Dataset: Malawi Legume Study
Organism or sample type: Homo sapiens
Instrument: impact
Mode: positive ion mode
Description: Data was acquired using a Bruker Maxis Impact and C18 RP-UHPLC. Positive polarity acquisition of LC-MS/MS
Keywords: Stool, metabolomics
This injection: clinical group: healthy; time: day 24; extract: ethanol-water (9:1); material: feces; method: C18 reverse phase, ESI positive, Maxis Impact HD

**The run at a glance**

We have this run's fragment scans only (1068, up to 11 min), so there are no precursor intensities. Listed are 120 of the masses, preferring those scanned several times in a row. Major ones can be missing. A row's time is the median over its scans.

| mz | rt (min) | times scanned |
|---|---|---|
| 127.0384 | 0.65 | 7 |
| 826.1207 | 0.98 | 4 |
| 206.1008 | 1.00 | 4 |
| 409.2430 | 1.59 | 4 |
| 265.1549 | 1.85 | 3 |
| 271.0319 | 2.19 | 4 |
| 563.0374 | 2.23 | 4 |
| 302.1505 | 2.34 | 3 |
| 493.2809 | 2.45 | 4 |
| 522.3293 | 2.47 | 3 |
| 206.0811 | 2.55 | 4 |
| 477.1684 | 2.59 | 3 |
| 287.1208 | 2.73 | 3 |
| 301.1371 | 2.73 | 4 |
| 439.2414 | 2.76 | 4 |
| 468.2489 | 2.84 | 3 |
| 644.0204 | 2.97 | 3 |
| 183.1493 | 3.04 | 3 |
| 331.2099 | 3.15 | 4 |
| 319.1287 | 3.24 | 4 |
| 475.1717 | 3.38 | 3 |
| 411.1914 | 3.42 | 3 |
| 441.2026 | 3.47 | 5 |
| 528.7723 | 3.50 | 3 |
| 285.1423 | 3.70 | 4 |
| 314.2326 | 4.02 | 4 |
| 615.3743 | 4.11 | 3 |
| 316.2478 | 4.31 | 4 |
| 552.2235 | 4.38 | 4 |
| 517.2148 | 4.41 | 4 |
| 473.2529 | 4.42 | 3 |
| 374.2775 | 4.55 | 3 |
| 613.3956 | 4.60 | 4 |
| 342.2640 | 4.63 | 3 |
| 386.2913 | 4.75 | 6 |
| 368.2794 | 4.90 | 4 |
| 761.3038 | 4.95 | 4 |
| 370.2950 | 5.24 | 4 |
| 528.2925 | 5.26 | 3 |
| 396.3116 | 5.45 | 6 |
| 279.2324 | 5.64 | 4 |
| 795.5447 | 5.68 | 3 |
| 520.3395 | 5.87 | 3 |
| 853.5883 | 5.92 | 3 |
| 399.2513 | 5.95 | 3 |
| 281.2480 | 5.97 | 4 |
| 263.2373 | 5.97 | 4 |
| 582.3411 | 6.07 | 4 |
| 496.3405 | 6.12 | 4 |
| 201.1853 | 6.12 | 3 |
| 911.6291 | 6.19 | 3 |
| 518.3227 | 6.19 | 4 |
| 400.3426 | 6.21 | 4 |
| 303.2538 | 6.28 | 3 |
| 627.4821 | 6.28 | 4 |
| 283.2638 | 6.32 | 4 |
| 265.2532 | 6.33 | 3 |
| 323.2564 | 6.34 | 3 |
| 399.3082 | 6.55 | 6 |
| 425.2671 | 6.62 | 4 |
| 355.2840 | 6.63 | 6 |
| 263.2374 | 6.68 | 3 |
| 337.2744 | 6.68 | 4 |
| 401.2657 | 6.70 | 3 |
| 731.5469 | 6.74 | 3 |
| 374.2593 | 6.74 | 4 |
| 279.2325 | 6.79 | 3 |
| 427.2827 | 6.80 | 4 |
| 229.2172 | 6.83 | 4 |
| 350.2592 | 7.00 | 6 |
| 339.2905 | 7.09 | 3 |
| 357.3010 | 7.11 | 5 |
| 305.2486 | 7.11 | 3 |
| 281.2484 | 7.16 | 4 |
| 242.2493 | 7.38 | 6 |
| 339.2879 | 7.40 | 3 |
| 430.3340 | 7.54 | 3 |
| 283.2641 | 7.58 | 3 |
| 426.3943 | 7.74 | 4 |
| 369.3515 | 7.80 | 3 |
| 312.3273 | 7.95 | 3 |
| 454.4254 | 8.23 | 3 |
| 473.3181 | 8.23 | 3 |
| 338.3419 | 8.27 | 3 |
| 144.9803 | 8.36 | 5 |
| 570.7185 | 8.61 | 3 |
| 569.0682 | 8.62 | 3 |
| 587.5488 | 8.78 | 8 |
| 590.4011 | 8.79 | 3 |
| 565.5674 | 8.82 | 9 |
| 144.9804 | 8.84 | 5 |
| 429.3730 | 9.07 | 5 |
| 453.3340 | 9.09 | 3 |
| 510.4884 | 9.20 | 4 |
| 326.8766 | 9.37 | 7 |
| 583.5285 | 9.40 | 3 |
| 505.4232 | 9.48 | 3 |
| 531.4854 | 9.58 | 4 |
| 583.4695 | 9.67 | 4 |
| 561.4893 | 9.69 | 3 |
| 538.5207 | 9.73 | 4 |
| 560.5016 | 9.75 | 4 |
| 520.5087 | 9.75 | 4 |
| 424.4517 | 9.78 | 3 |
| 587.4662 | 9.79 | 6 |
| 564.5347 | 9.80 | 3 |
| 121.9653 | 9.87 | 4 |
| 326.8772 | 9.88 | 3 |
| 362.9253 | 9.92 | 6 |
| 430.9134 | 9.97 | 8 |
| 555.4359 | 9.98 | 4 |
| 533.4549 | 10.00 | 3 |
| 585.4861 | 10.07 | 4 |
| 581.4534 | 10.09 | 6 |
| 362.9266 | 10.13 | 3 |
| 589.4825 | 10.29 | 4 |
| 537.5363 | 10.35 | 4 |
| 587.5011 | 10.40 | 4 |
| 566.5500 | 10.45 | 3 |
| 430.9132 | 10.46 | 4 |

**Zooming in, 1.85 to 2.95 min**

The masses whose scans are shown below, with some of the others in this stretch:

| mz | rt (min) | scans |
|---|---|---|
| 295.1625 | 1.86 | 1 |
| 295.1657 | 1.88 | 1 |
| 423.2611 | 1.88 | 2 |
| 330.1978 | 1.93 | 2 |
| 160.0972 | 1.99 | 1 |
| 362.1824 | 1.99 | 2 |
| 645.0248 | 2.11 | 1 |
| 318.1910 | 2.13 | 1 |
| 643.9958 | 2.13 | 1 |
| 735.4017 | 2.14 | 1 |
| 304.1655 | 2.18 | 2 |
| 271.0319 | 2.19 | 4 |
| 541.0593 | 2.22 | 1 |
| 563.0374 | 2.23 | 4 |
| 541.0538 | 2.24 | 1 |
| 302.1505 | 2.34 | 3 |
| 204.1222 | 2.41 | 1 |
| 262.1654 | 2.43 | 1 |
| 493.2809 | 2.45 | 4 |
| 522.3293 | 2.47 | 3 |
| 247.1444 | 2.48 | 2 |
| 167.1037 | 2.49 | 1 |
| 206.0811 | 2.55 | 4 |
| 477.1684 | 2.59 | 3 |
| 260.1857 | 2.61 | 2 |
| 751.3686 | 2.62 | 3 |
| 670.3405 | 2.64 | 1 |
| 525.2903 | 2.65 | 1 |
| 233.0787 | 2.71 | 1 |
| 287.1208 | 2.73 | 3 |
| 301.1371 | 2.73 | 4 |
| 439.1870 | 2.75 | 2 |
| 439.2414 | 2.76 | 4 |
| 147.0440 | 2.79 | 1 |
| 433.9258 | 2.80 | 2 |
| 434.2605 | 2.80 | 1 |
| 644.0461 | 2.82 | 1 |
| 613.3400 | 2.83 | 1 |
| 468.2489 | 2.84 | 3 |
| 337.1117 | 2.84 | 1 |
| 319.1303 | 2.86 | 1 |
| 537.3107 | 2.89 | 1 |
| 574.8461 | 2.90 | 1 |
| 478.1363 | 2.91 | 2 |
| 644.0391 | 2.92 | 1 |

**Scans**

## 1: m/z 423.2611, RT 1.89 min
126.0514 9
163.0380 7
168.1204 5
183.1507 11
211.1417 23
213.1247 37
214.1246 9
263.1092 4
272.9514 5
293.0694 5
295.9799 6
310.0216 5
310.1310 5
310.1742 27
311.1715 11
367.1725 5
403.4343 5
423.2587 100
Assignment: Best ion formula, uncertain: C21H35N4O5+. Estimated probability 0.64.
Structure candidates for C21H34N4O5 [M+H]+, most likely first:
CCC(C)C(N)C(=O)N1CCCC1C(=O)N1CCCC1C(=O)N1CCCC1C(=O)O (in silico) 6%
CC(C)CC(N)C(=O)N1CCCC1C(=O)N1CCCC1C(=O)N1CCCC1C(=O)O (in silico) 4%
something else 90%
Annotated peaks:
183.1507: C10H19N2O+
211.1417: C6H19N4O4+
213.1247: C10H17N2O3+
311.1715: C14H23N4O4+
423.2587: C21H35N4O5+ (precursor)

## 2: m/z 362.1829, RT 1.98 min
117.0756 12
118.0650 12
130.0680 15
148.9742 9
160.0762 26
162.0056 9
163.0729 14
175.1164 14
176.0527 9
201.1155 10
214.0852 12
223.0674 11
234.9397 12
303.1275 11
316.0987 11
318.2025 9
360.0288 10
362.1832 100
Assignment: Fragments with one fitting formula: 118.0650 C8H8N+.

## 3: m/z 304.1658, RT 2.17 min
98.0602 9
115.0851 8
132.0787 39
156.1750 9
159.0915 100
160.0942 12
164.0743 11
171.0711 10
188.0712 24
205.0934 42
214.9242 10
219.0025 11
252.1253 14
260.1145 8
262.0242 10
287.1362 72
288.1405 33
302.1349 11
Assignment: Likely formula C16H21N3O3 ([M+H]+, ion C16H22N3O3+).

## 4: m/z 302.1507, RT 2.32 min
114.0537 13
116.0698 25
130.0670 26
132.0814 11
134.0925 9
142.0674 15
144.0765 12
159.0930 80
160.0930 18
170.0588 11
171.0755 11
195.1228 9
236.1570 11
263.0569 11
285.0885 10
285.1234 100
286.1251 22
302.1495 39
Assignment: Tentatively trp-pro, NC(Cc1c[nH]c2ccccc12)C(=O)N1CCCC1C(=O)O or a related isomer (C16H19N3O3, [M+H]+). Estimated probability 0.53. Likely class: Carboxylic acids and derivatives.
Annotated peaks:
116.0698: C5H10NO2+
132.0814: C9H10N+
134.0925: C4H12N3O2+
144.0765: C5H10N3O2+
159.0930: C10H11N2+
171.0755: C7H11N2O3+
285.1234: C16H17N2O3+
302.1495: C16H20N3O3+ (precursor)

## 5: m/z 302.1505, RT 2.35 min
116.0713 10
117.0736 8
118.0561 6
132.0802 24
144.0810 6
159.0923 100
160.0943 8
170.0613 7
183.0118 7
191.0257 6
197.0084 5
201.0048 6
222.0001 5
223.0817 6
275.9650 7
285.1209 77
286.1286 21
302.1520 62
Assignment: Tentatively trp-pro, NC(Cc1c[nH]c2ccccc12)C(=O)N1CCCC1C(=O)O or a related isomer (C16H19N3O3, [M+H]+). Estimated probability 0.53. Likely class: Carboxylic acids and derivatives.
Annotated peaks:
116.0713: C5H10NO2+
132.0802: C9H10N+
144.0810: C10H10N+
159.0923: C10H11N2+
170.0613: C11H8NO+
302.1520: C16H20N3O3+ (precursor)

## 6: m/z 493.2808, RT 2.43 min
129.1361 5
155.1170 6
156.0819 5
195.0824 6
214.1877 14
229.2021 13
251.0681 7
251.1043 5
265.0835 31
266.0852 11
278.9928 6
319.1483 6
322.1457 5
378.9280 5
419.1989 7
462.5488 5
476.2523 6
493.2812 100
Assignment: Tentatively O=C1C2c3cc(ccc3OC2c2ccc(O)cc2)C2CC(O)=NCCCN1CCCCNCCCN2 or a related isomer (C28H36N4O4, [M+H]+). This scan alone may not settle the call. Estimated probability 0.51.
Structure candidates for C28H36N4O4 [M+H]+, most likely first:
O=C1C2c3cc(ccc3OC2c2ccc(O)cc2)C2CC(O)=NCCCN1CCCCNCCCN2 34%
O=C1CC2NCCCNCCCCN(CCCN1)C(=O)C1c3c(cccc32)OC1c1ccc(O)cc1 10%
O=C1CC2NCCCNCCCCN(CCCN1)C(=O)C=Cc1ccc(O)c(c1)Oc1ccc2cc1 5%
something else 51%
Annotated peaks:
155.1170: C8H15N2O+
156.0819: C11H10N+
229.2021: C11H25N4O+
251.0681: C14H9N3O2+•
251.1043: C12H15N2O4+
265.0835: C15H11N3O2+•
319.1483: C25H19+
322.1457: C20H20NO3+
419.1989: C25H27N2O4+
476.2523: C28H34N3O4+
493.2812: C28H37N4O4+ (precursor)

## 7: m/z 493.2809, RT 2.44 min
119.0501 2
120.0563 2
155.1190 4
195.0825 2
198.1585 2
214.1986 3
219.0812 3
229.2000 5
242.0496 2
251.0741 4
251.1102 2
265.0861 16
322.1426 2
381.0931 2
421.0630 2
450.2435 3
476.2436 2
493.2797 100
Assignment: Tentatively O=C1C2c3cc(ccc3OC2c2ccc(O)cc2)C2CC(O)=NCCCN1CCCCNCCCN2 or a related isomer (C28H36N4O4, [M+H]+). This scan alone may not settle the call. Estimated probability 0.51.
Structure candidates for C28H36N4O4 [M+H]+, most likely first:
O=C1C2c3cc(ccc3OC2c2ccc(O)cc2)C2CC(O)=NCCCN1CCCCNCCCN2 38%
O=C1CC2NCCCNCCCCN(CCCN1)C(=O)C1c3c(cccc32)OC1c1ccc(O)cc1 11%
O=C1CC2NCCCNCCCCN(CCCN1)C(=O)C=Cc1ccc(O)c(c1)Oc1ccc2cc1 5%
something else 46%
Annotated peaks:
119.0501: C8H7O+
120.0563: C6H6N3+
155.1190: C8H15N2O+
219.0812: C16H11O+
265.0861: C17H13O3+
493.2797: C28H37N4O4+ (precursor)

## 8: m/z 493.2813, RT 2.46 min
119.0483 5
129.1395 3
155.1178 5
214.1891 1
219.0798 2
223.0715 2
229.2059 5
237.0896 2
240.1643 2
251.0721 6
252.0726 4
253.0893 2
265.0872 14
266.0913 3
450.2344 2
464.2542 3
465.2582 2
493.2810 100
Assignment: Likely formula C28H36N4O4 ([M+H]+, ion C28H37N4O4+). Estimated probability 0.89.
Structure candidates for C28H36N4O4 [M+H]+, most likely first:
O=C1C2c3cc(ccc3OC2c2ccc(O)cc2)C2CC(O)=NCCCN1CCCCNCCCN2 27%
O=C1CC2NCCCNCCCCN(CCCN1)C(=O)C=Cc1ccc(O)c(c1)Oc1ccc2cc1 15%
O=C1CC2NCCCNCCCCN(CCCN1)C(=O)C1c3c(cccc32)OC1c1ccc(O)cc1 14%
something else 44%
Annotated peaks:
119.0483: C8H7O+
129.1395: C7H17N2+
155.1178: C8H15N2O+
219.0798: C16H11O+
223.0715: C10H11N2O4+
251.0721: C16H11O3+
253.0893: C19H11N+•
265.0872: C17H13O3+
464.2542: C27H34N3O4+
493.2810: C28H37N4O4+ (precursor)

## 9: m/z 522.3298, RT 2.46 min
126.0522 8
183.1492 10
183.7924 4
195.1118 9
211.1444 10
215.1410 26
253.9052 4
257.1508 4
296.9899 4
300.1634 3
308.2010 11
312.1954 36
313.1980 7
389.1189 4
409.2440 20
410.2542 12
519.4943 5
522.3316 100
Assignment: Likely formula C26H43N5O6 ([M+H]+, ion C26H44N5O6+). Estimated probability 0.93. Likely class: Polypeptides. This scan alone may not settle the call.
Structure candidates for C26H43N5O6 [M+H]+, most likely first:
CCC(C)C(N)C(=O)N1CCCC1C(=O)N1CCCC1C(=O)N1CCCC1C(=O)NC(C(=O)O)C(C)C (in silico) 8%
CC(C)CC(N)C(=O)N1CCCC1C(=O)N1CCCC1C(=O)N1CCCC1C(=O)NC(C(=O)O)C(C)C (in silico) 7%
something else 85%
Annotated peaks:
183.1492: C10H19N2O+
211.1444: C11H19N2O2+
215.1410: C13H17N3+•
257.1508: C12H21N2O4+
308.2010: C18H28O4+•
312.1954: C20H26NO2+
409.2440: C20H33N4O5+
522.3316: C26H44N5O6+ (precursor)

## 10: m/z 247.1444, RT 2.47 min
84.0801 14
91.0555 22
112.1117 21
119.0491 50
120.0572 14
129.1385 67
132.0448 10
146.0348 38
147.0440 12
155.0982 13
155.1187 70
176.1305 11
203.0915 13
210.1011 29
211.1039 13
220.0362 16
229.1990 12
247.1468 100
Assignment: Candidate ion formulas, none certain: C14H19N2O2+, score 0.64. If C14H19N2O2+: fragments: 155.1187 C8H15N2O+, 147.0440 C9H7O2+, 132.0448 C8H6NO+, 119.0491 C8H7O+, 112.1117 C7H14N+, 91.0555 C7H7+, 84.0801 C5H10N+.

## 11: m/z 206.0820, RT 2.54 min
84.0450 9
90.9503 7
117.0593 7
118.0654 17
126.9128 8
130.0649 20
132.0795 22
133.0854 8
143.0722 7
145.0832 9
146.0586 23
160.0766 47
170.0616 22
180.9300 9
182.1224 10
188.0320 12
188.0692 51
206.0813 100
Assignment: The ion is C11H12NO3+. This scan alone may not settle the call.

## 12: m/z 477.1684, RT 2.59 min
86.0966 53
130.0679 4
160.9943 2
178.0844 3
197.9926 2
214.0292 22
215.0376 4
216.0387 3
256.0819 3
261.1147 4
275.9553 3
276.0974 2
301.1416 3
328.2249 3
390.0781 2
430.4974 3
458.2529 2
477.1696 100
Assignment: Fragments with one fitting formula: 86.0966 C5H12N+. Possible markers: 86.0966 (leucine or isoleucine immonium).

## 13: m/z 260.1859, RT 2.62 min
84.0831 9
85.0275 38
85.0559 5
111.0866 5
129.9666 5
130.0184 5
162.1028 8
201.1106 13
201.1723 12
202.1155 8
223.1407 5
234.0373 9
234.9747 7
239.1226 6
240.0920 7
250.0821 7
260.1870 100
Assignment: Best ion formula, uncertain: C13H26NO4+.

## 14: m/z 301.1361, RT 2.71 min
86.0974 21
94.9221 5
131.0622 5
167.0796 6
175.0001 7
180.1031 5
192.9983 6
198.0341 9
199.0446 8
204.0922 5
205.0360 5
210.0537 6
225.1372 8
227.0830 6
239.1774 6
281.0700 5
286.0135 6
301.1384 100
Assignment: The ion is C17H21N2OS+. This scan alone may not settle the call.

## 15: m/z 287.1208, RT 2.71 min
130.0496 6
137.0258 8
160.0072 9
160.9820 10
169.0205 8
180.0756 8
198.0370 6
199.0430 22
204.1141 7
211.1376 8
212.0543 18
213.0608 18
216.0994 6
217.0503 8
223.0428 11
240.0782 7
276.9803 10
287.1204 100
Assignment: Fragments with one fitting formula: 130.0496 C5H8NO3+.

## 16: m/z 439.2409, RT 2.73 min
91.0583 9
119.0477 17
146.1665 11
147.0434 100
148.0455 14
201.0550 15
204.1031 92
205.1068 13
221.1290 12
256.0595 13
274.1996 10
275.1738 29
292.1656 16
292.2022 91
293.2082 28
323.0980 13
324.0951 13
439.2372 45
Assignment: Fragments with one fitting formula: 146.1665 C7H20N3+.

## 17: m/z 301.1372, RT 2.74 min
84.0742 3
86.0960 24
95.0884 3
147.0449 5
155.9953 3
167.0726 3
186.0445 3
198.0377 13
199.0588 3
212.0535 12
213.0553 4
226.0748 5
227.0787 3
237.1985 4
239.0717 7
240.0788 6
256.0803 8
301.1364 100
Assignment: Likely formula C17H20N2OS ([M+H]+, ion C17H21N2OS+). Estimated probability 0.80. Likely class: Benzothiazines.
Structure candidates for C17H20N2OS [M+H]+, most likely first:
Promethazine sulfoxide, CC(CN1c2ccccc2S(=O)c2ccccc21)N(C)C 37%
promazine sulfoxide, CN(C)CCCN1c2ccccc2S(=O)c2ccccc21 20%
something else 43%
Annotated peaks:
86.0960: C5H12N+
167.0726: C12H9N+•
198.0377: C12H8NS+
199.0588: C13H11S+
212.0535: C13H10NS+
256.0803: C15H14NOS+
301.1364: C17H21N2OS+ (precursor)

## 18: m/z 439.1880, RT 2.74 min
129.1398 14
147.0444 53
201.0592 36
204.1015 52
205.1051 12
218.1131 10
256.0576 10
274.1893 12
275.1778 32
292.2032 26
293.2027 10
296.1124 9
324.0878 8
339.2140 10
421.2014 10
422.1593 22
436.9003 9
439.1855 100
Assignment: Best ion formula, uncertain: C24H27N2O6+. This scan alone may not settle the call.

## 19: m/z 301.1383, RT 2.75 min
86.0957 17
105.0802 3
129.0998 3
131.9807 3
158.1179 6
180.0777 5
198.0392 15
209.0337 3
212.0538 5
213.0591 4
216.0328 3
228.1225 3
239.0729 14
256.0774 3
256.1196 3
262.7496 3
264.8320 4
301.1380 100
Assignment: Best ion formula, uncertain: C17H21N2OS+.

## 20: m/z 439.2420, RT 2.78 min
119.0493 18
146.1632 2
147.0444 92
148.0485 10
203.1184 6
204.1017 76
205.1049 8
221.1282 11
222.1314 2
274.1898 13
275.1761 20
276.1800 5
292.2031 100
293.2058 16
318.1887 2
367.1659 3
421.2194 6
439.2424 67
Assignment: Likely Dicoumaroyl Spermidine, O=C(C=Cc1ccc(O)cc1)NCCCCNCCCNC(=O)C=Cc1ccc(O)cc1 or a close isomer (C25H31N3O4, [M+H]+). The selected precursor is its M+1 isotope peak. Estimated probability 0.73.

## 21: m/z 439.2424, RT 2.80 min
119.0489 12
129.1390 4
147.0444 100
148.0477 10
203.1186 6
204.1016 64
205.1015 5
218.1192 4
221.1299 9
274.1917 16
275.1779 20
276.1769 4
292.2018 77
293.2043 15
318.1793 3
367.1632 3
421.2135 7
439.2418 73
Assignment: Likely Dicoumaroyl Spermidine, O=C(C=Cc1ccc(O)cc1)NCCCCNCCCNC(=O)C=Cc1ccc(O)cc1 or a close isomer (C25H31N3O4, [M+H]+). The selected precursor is its M+1 isotope peak. Estimated probability 0.76.

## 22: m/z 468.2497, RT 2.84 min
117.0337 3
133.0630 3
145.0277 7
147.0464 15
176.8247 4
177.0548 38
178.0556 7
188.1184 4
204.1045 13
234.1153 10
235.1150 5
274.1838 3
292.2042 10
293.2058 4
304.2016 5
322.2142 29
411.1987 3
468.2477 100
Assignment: Likely formula C26H33N3O5 ([M+H]+, ion C26H34N3O5+). Estimated probability 0.94.
Structure candidates for C26H33N3O5 [M+H]+, most likely first:
COc1cc(C=CC(=O)NCCCN(CCCCN)C(=O)C=Cc2ccc(O)cc2)ccc1O 10%
COc1cc(C=CC(=O)N(CCCCN)CCCNC(=O)C=Cc2ccc(O)cc2)ccc1O 9%
COc1cc(C=CC(=O)NCCCCN(CCCN)C(=O)C=Cc2ccc(O)cc2)ccc1O 8%
COc1cc(C=CC(=O)NCCCCNCCCNC(=O)C=Cc2ccc(O)cc2)ccc1O 7%
something else 66%
Annotated peaks:
117.0337: C8H5O+
145.0277: C9H5O2+
177.0548: C10H9O3+
188.1184: C11H14N3+
234.1153: C16H14N2+•
304.2016: C17H26N3O2+
322.2142: C17H28N3O3+
468.2477: C26H34N3O5+ (precursor)

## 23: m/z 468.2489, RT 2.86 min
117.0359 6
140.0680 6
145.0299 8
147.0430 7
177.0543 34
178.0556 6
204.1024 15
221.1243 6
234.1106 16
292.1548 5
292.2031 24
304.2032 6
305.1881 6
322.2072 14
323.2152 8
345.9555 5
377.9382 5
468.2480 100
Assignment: The ion is C26H34N3O5+. This scan alone may not settle the call.

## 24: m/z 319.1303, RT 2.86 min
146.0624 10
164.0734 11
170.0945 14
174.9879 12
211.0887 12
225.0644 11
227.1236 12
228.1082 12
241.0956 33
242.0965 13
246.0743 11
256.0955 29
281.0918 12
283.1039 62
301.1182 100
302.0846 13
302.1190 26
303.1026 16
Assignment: The ion is C16H19N2O5+. This scan alone may not settle the call.

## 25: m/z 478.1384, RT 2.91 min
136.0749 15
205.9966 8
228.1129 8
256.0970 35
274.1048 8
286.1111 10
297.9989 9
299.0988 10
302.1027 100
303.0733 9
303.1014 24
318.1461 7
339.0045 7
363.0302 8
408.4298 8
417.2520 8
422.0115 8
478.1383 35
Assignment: Best ion formula, uncertain: C22H24NO11+. This scan alone may not settle the call. Estimated probability 0.82.
Annotated peaks:
136.0749: C8H10NO+
256.0970: C15H14NO3+
302.1027: C16H16NO5+
303.0733: C12H15O9+
303.1014: C20H15O3+
478.1383: C22H24NO11+ (precursor)

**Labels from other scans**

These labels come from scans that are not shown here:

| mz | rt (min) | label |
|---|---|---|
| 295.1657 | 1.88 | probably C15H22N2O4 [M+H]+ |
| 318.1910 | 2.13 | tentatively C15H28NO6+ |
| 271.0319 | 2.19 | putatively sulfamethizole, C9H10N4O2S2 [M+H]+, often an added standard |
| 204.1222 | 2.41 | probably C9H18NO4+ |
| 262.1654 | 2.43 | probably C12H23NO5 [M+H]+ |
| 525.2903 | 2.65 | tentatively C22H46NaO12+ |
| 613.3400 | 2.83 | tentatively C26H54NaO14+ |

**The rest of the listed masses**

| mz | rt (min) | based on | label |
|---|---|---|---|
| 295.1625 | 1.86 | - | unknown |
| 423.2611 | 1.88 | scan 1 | tentatively C21H35N4O5+ |
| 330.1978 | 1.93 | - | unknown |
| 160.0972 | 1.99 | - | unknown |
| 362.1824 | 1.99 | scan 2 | unknown |
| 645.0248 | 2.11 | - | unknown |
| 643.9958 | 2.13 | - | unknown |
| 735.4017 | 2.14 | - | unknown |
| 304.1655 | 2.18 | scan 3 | probably C16H21N3O3 [M+H]+ |
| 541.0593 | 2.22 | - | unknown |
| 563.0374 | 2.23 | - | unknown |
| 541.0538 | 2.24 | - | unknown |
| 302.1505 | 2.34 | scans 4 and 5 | tentatively trp-pro or an isomer, C16H19N3O3 [M+H]+ |
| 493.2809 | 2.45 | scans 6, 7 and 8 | tentatively O=C1C2c3cc(ccc3OC2c2ccc(O)cc2)C2CC(O)=NCCCN1CCCCNCCCN2 or an isomer, C28H36N4O4 [M+H]+ |
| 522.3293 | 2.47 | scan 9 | probably C26H43N5O6 [M+H]+ |
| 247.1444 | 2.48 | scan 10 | unknown |
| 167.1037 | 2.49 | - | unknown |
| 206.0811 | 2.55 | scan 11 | probably C11H12NO3+ |
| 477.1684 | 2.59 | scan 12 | unknown |
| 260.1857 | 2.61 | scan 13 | tentatively C13H26NO4+ |
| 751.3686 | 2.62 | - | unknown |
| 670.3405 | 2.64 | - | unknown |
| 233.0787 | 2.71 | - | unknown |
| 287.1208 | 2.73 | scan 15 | unknown |
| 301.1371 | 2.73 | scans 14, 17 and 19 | probably C17H20N2OS [M+H]+ |
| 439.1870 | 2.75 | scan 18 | tentatively C24H27N2O6+ |
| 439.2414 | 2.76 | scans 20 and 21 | perhaps an isotope peak of C25H32N3O4+ |
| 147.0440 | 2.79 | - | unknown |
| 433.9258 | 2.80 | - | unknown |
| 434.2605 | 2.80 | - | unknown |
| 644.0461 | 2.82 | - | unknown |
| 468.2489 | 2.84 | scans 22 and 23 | probably C26H33N3O5 [M+H]+ |
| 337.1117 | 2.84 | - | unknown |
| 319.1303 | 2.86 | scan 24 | probably C16H19N2O5+ |
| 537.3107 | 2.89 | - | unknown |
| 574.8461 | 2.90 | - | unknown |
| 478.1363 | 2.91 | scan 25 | tentatively C22H24NO11+ |
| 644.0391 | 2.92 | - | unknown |